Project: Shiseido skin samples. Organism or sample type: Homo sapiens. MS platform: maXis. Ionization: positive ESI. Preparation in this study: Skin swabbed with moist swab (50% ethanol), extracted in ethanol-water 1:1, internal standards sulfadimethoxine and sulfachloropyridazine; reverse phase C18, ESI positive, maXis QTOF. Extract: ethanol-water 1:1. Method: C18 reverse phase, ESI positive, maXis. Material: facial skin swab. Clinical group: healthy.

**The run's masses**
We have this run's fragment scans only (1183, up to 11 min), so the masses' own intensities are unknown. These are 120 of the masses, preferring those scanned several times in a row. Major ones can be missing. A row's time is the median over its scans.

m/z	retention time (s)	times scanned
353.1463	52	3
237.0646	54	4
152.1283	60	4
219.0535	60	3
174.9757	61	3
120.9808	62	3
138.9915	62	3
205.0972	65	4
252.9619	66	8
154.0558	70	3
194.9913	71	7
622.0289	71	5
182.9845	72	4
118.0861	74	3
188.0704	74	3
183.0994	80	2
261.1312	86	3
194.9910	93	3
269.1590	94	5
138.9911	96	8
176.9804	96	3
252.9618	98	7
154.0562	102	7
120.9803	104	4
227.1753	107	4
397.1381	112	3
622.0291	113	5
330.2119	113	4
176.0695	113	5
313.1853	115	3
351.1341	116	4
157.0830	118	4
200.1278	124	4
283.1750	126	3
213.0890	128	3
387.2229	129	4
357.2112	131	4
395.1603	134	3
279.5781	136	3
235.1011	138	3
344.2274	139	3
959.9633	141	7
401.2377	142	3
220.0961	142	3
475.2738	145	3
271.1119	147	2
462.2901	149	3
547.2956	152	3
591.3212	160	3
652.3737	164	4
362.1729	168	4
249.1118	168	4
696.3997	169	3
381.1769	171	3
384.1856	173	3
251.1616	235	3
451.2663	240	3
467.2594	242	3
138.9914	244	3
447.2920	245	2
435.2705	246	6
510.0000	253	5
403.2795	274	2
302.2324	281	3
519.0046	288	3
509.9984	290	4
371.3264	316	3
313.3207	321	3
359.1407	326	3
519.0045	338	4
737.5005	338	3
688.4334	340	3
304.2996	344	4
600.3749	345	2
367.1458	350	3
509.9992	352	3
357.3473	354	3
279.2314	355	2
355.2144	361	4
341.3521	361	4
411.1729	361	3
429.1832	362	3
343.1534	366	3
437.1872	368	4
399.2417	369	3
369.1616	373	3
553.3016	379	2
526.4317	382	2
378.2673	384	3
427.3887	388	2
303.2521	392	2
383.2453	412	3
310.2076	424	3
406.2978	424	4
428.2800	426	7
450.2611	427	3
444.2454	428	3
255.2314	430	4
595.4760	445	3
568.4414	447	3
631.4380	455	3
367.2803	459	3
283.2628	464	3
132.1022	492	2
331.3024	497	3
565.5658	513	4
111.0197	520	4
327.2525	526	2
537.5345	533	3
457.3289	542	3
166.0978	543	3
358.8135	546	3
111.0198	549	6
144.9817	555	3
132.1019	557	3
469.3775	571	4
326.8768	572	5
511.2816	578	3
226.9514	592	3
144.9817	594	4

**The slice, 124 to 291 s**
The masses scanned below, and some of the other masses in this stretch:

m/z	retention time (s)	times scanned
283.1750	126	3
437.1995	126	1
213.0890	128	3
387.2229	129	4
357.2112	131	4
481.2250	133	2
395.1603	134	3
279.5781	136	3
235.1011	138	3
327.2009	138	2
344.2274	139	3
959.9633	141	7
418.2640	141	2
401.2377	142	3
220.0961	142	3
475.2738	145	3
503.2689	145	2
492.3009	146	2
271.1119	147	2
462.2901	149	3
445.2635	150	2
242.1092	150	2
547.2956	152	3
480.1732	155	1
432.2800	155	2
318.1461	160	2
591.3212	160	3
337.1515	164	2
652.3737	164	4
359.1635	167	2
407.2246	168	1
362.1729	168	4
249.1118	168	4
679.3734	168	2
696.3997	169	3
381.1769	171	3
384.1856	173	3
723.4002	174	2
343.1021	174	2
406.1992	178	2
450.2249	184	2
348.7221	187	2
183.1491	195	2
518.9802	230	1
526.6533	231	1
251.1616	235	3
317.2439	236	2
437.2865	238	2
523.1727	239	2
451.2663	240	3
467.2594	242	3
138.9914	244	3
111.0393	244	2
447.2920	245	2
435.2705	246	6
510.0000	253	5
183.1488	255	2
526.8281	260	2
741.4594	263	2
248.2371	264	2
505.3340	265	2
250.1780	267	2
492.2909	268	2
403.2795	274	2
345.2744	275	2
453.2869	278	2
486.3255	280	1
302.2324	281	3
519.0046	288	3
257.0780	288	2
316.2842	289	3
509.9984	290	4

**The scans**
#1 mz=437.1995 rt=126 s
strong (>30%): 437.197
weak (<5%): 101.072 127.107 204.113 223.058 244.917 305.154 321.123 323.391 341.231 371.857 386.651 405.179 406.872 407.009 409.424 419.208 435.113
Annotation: Losses from the precursor: C5H8O4 to 305.154. Low-mass fragments fit 101.072 C4H9N2O+. Tentative formulas, best first: C22H30KN4O3+ 0.46. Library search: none.

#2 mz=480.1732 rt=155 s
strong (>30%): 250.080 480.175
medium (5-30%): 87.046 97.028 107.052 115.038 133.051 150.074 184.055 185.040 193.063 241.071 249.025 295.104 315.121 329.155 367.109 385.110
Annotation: Low-mass fragments fit 87.046 C4H7O2+. No formula scored well. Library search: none.

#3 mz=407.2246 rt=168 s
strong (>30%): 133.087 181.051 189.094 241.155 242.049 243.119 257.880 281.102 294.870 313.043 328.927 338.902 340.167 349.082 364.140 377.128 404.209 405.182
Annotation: Ion formula C17H36NaO9+; adduct and structure open. This ion alone may not settle the call. Much of the strong signal is not assigned to this ion.

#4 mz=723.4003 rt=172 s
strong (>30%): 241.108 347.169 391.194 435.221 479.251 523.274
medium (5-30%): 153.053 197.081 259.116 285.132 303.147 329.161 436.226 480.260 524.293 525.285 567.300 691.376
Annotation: Losses from the precursor: CH4O to 691.376. Tentative formulas, best first: C38H59O13+ 0.09. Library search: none.

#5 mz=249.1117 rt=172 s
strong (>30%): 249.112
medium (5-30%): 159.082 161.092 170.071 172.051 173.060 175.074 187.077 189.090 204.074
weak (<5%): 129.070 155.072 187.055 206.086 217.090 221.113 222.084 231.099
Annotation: Losses from the precursor: C2H4O2 to 189.090. Assigned product ions: 189.090 C12H13O2+, 187.077 C12H11O2+, 175.074 C11H11O2+. Tentative composition C14H17O4+. (p = 0.60)

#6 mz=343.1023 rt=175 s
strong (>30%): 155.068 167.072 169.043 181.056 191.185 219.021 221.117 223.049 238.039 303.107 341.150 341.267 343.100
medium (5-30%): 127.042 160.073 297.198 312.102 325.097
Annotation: Losses from the precursor: C6H8O6 to 167.072. Tentative composition C15H19O9+. This scan alone may not settle the call. Much of the strong signal is not assigned to this ion.

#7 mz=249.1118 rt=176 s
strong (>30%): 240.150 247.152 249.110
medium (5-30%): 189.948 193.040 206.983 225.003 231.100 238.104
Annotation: Losses from the precursor: H2O to 231.100. Tentative composition C14H17O4+. This scan alone may not settle the call. Much of the strong signal is not assigned to this ion.

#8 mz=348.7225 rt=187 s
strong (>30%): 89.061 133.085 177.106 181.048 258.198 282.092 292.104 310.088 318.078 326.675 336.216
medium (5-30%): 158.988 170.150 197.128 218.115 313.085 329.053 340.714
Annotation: Low-mass fragments fit 89.061 C4H9O2+. Often a marker: 89.061 (polyethylene glycol unit); isomers are possible. No formula scored well. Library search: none.

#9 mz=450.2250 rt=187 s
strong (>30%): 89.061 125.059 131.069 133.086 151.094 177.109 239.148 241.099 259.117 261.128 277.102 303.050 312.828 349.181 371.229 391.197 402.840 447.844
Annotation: Low-mass fragments fit 89.061 C4H9O2+. Often a marker: 89.061 (polyethylene glycol unit); isomers are possible. No formula scored well. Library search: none.

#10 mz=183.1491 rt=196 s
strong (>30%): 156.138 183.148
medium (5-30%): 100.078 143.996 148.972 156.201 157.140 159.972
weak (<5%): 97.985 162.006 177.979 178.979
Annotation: Losses from the precursor: HCN to 156.138. Ion C10H19N2O+, likely [M+H]+ of C10H18N2O; structure open. This scan alone may not settle the call. (p = 0.89)

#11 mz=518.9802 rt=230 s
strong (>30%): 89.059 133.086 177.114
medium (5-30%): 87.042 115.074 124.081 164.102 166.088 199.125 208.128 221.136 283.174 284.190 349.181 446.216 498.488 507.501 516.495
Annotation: Low-mass fragments fit 89.059 C4H9O2+, 87.042 C4H7O2+. Often a marker: 89.059 (polyethylene glycol unit); isomers are possible. No formula scored well. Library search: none.

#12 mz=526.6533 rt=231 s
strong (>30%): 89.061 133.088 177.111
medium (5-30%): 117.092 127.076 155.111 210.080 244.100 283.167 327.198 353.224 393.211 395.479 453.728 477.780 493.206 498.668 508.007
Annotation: Low-mass fragments fit 89.061 C4H9O2+. Often a marker: 89.061 (polyethylene glycol unit); isomers are possible. No formula scored well. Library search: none.

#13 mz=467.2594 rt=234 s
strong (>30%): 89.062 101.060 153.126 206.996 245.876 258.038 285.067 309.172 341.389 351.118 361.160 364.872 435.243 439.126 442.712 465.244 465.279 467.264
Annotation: Tentative composition C20H39N2O10+. This ion alone may not settle the call.

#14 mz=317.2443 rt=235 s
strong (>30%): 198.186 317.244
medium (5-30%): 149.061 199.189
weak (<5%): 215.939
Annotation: Tentative composition C16H33N2O4+. This scan alone may not settle the call. (p = 0.80)

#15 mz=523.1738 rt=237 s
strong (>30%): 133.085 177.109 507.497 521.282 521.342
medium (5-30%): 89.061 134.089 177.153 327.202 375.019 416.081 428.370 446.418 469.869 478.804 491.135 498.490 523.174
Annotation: Low-mass fragments fit 89.061 C4H9O2+. Often a marker: 89.061 (polyethylene glycol unit); isomers are possible. No formula scored well. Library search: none.

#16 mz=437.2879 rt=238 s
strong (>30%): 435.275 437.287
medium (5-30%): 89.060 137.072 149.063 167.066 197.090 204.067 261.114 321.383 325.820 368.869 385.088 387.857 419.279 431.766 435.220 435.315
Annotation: Losses from the precursor: H2O to 419.279. Low-mass fragments fit 89.060 C4H9O2+. Often a marker: 89.060 (polyethylene glycol unit); isomers are possible. Tentative formulas, best first: C20H41N2O8+ 0.16. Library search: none.

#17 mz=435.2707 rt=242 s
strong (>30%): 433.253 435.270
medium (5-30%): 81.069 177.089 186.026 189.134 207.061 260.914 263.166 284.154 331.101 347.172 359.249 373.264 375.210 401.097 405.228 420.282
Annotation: No formula scored well. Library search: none.

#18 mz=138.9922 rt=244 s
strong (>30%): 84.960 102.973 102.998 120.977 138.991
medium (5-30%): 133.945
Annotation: Reads as calcium adduct ion (CaCH7O5+). This scan alone may not settle the call. (p = 0.75)

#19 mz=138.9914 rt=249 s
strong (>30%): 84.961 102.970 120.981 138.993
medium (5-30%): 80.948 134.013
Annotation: Reads as calcium adduct ion (CaCH7O5+). (p = 0.79)

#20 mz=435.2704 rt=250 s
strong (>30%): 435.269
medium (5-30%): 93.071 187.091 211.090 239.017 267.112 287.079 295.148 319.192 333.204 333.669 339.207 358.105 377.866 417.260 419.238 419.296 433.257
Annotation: Losses from the precursor: H2O to 417.260. Low-mass fragments fit 93.071 C7H9+. No formula scored well. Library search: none.

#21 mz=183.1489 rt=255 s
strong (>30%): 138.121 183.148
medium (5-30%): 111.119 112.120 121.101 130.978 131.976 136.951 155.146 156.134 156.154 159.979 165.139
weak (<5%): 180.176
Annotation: Losses from the precursor: H2O to 165.139. Tentative composition C10H19N2O+. This scan alone may not settle the call.

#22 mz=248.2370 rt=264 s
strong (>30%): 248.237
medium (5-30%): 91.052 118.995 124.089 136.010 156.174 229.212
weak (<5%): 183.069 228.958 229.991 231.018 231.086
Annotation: Ion formula C17H30N+; adduct and structure open. This scan alone may not settle the call.

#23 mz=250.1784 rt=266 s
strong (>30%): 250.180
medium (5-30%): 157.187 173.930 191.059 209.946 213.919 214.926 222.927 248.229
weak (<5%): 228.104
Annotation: Ion formula C13H25NNaO2+; adduct and structure open. This ion alone may not settle the call.

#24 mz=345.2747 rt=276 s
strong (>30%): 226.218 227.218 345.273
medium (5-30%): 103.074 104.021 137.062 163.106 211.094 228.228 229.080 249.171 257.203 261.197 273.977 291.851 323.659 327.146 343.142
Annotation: Ion formula C18H37N2O4+; adduct and structure open. This scan alone may not settle the call.

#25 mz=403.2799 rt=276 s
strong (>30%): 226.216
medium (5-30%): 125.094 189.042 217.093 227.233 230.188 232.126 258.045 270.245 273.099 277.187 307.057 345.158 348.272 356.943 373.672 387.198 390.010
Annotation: Assigned product ions: 348.272 C18H38NO5+, 270.245 C16H32NO2+, 226.216 C14H28NO+. [M+H]+ of C20H38N2O6; a weak lead is CCCCCCCCCCCC(=O)NCCN(CCOCC(=O)O)CC(=O)O or something close to it. (p = 0.56)

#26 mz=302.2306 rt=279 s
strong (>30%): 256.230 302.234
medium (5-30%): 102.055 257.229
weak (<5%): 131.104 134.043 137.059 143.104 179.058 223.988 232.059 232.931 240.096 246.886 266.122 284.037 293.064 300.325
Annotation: Ion C16H32NO4+, likely [M+H]+ of C16H31NO4; structure open. (p = 0.74). Likely class: Carboxylic acids and derivatives. This scan alone may not settle the call.
Ranked candidates for C16H31NO4 [M+H]+:
- 2-[carboxymethyl(dodecyl)amino]acetic acid, CCCCCCCCCCCCN(CC(=O)O)CC(=O)O (11%)
- 2-(undecylamino)pentanedioic acid, CCCCCCCCCCCNC(CCC(=O)O)C(=O)O (4%)
- other (85%)

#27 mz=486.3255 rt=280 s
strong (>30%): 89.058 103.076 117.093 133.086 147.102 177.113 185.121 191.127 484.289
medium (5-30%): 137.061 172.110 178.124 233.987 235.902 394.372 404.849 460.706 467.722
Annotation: Low-mass fragments fit 89.058 C4H9O2+. Often a marker: 89.058 (polyethylene glycol unit); isomers are possible. Tentative formulas, best first: C22H48NO10+ 0.09. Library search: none.

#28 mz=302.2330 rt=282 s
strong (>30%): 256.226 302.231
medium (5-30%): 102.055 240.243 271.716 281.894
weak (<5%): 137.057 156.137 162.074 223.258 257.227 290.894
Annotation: Losses from the precursor: CH2O2 to 256.226. Fragments: 256.226 C15H30NO2+, 162.074 C6H12NO4+, 102.055 C4H8NO2+. [M+H]+ of C16H31NO4; a weak lead is 2-[carboxymethyl(dodecyl)amino]acetic acid, CCCCCCCCCCCCN(CC(=O)O)CC(=O)O or something close to it. (p = 0.59) Likely class: Carboxylic acids and derivatives.

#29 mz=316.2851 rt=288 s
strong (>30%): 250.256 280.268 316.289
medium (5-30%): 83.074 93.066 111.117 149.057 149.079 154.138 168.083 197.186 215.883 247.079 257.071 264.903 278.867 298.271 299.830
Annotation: Assigned product ions: 298.271 C18H36NO2+, 250.256 C17H32N+, 111.117 C8H15+. Tentative composition C18H38NO3+. Much of the strong signal is not assigned to this ion.

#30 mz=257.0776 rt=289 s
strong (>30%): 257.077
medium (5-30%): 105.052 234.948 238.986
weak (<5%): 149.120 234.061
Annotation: Tentative composition C13H14NaO4+. This ion alone may not settle the call.

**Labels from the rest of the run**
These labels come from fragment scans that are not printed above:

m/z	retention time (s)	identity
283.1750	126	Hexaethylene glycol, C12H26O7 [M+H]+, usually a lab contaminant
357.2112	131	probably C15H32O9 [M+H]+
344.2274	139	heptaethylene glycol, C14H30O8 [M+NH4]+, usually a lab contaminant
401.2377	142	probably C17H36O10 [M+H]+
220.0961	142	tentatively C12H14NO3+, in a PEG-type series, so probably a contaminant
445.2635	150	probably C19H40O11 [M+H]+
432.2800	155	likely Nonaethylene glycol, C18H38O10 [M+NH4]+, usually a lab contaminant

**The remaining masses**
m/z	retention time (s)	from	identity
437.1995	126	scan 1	unlabelled
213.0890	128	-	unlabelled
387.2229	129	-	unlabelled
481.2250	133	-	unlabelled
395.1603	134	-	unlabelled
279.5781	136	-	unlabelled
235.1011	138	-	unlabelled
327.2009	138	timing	probably [M+H]+ of the molecule that gives 344.2274 (heptaethylene glycol), usually a lab contaminant
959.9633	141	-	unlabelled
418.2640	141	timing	probably [M+NH4]+ of the molecule that gives 401.2377 (C17H36O10)
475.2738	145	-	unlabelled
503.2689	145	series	probably a PEG-type polymer or detergent, in a series 44.026 Da apart in neutral mass
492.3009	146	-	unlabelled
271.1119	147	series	probably a PEG-type polymer or detergent, in a series 44.026 Da apart in neutral mass
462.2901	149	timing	probably [M+NH4]+ of the molecule that gives 445.2635 (C19H40O11)
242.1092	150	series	probably a PEG-type polymer or detergent, in a series 44.026 Da apart in neutral mass
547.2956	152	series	probably a PEG-type polymer or detergent, in a series 44.026 Da apart in neutral mass
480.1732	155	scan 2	unlabelled
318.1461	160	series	probably a PEG-type polymer or detergent, in a series 44.026 Da apart in neutral mass
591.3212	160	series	probably a PEG-type polymer or detergent, in a series 44.026 Da apart in neutral mass
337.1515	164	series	probably a PEG-type polymer or detergent, in a series 44.026 Da apart in neutral mass
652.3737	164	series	probably a PEG-type polymer or detergent, in a series 44.026 Da apart in neutral mass
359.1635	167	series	probably a PEG-type polymer or detergent, in a series 44.026 Da apart in neutral mass
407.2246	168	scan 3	probably C17H36NaO9+ (the spectrum may be mixed)
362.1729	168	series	probably a PEG-type polymer or detergent, in a series 44.026 Da apart in neutral mass
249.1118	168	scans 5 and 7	tentatively C14H17O4+
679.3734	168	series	probably a PEG-type polymer or detergent, in a series 44.026 Da apart in neutral mass
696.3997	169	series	probably a PEG-type polymer or detergent, in a series 44.026 Da apart in neutral mass
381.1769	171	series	probably a PEG-type polymer or detergent, in a series 44.026 Da apart in neutral mass
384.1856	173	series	probably a PEG-type polymer or detergent, in a series 44.026 Da apart in neutral mass
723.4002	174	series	probably a PEG-type polymer or detergent, in a series 44.026 Da apart in neutral mass
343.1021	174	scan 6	tentatively C15H19O9+ (the spectrum may be mixed)
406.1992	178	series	probably a PEG-type polymer or detergent, in a series 44.026 Da apart in neutral mass
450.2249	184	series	probably a PEG-type polymer or detergent, in a series 44.026 Da apart in neutral mass
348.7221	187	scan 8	unlabelled
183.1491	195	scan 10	probably C10H18N2O [M+H]+
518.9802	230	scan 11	unlabelled
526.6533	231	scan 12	unlabelled
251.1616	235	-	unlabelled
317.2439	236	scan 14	tentatively C16H33N2O4+
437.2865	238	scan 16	unlabelled
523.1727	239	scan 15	unlabelled
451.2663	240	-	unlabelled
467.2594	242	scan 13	tentatively C20H39N2O10+
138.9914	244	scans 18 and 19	probably a calcium adduct ion
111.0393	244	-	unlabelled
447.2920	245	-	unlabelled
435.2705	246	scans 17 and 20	unlabelled
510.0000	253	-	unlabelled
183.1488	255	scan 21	tentatively C10H19N2O+
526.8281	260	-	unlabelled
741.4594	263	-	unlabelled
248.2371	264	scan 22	probably C17H30N+
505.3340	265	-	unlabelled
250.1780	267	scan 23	probably C13H25NNaO2+
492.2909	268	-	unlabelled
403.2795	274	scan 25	tentatively CCCCCCCCCCCC(=O)NCCN(CCOCC(=O)O)CC(=O)O or an isomer, C20H38N2O6 [M+H]+, usually a lab contaminant
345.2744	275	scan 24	probably C18H37N2O4+
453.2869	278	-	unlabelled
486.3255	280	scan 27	unlabelled
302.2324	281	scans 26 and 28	tentatively 2-[carboxymethyl(dodecyl)amino]acetic acid or an isomer, C16H31NO4 [M+H]+
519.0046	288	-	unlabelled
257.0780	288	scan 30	tentatively C13H14NaO4+
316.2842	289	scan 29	tentatively C18H38NO3+ (the spectrum may be mixed)
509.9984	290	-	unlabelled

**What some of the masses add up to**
- At 139 s, 2 masses probably come from one molecule, heptaethylene glycol (C14H30O8), usually a lab contaminant: 344.2274 [M+NH4]+ and 327.2009 [M+H]+.
- At 142 s, 2 masses probably come from one molecule, C17H36O10: 401.2377 [M+H]+ and 418.2640 [M+NH4]+.
- At 150 s, 2 masses probably come from one molecule, C19H40O11: 445.2635 [M+H]+ and 462.2901 [M+NH4]+.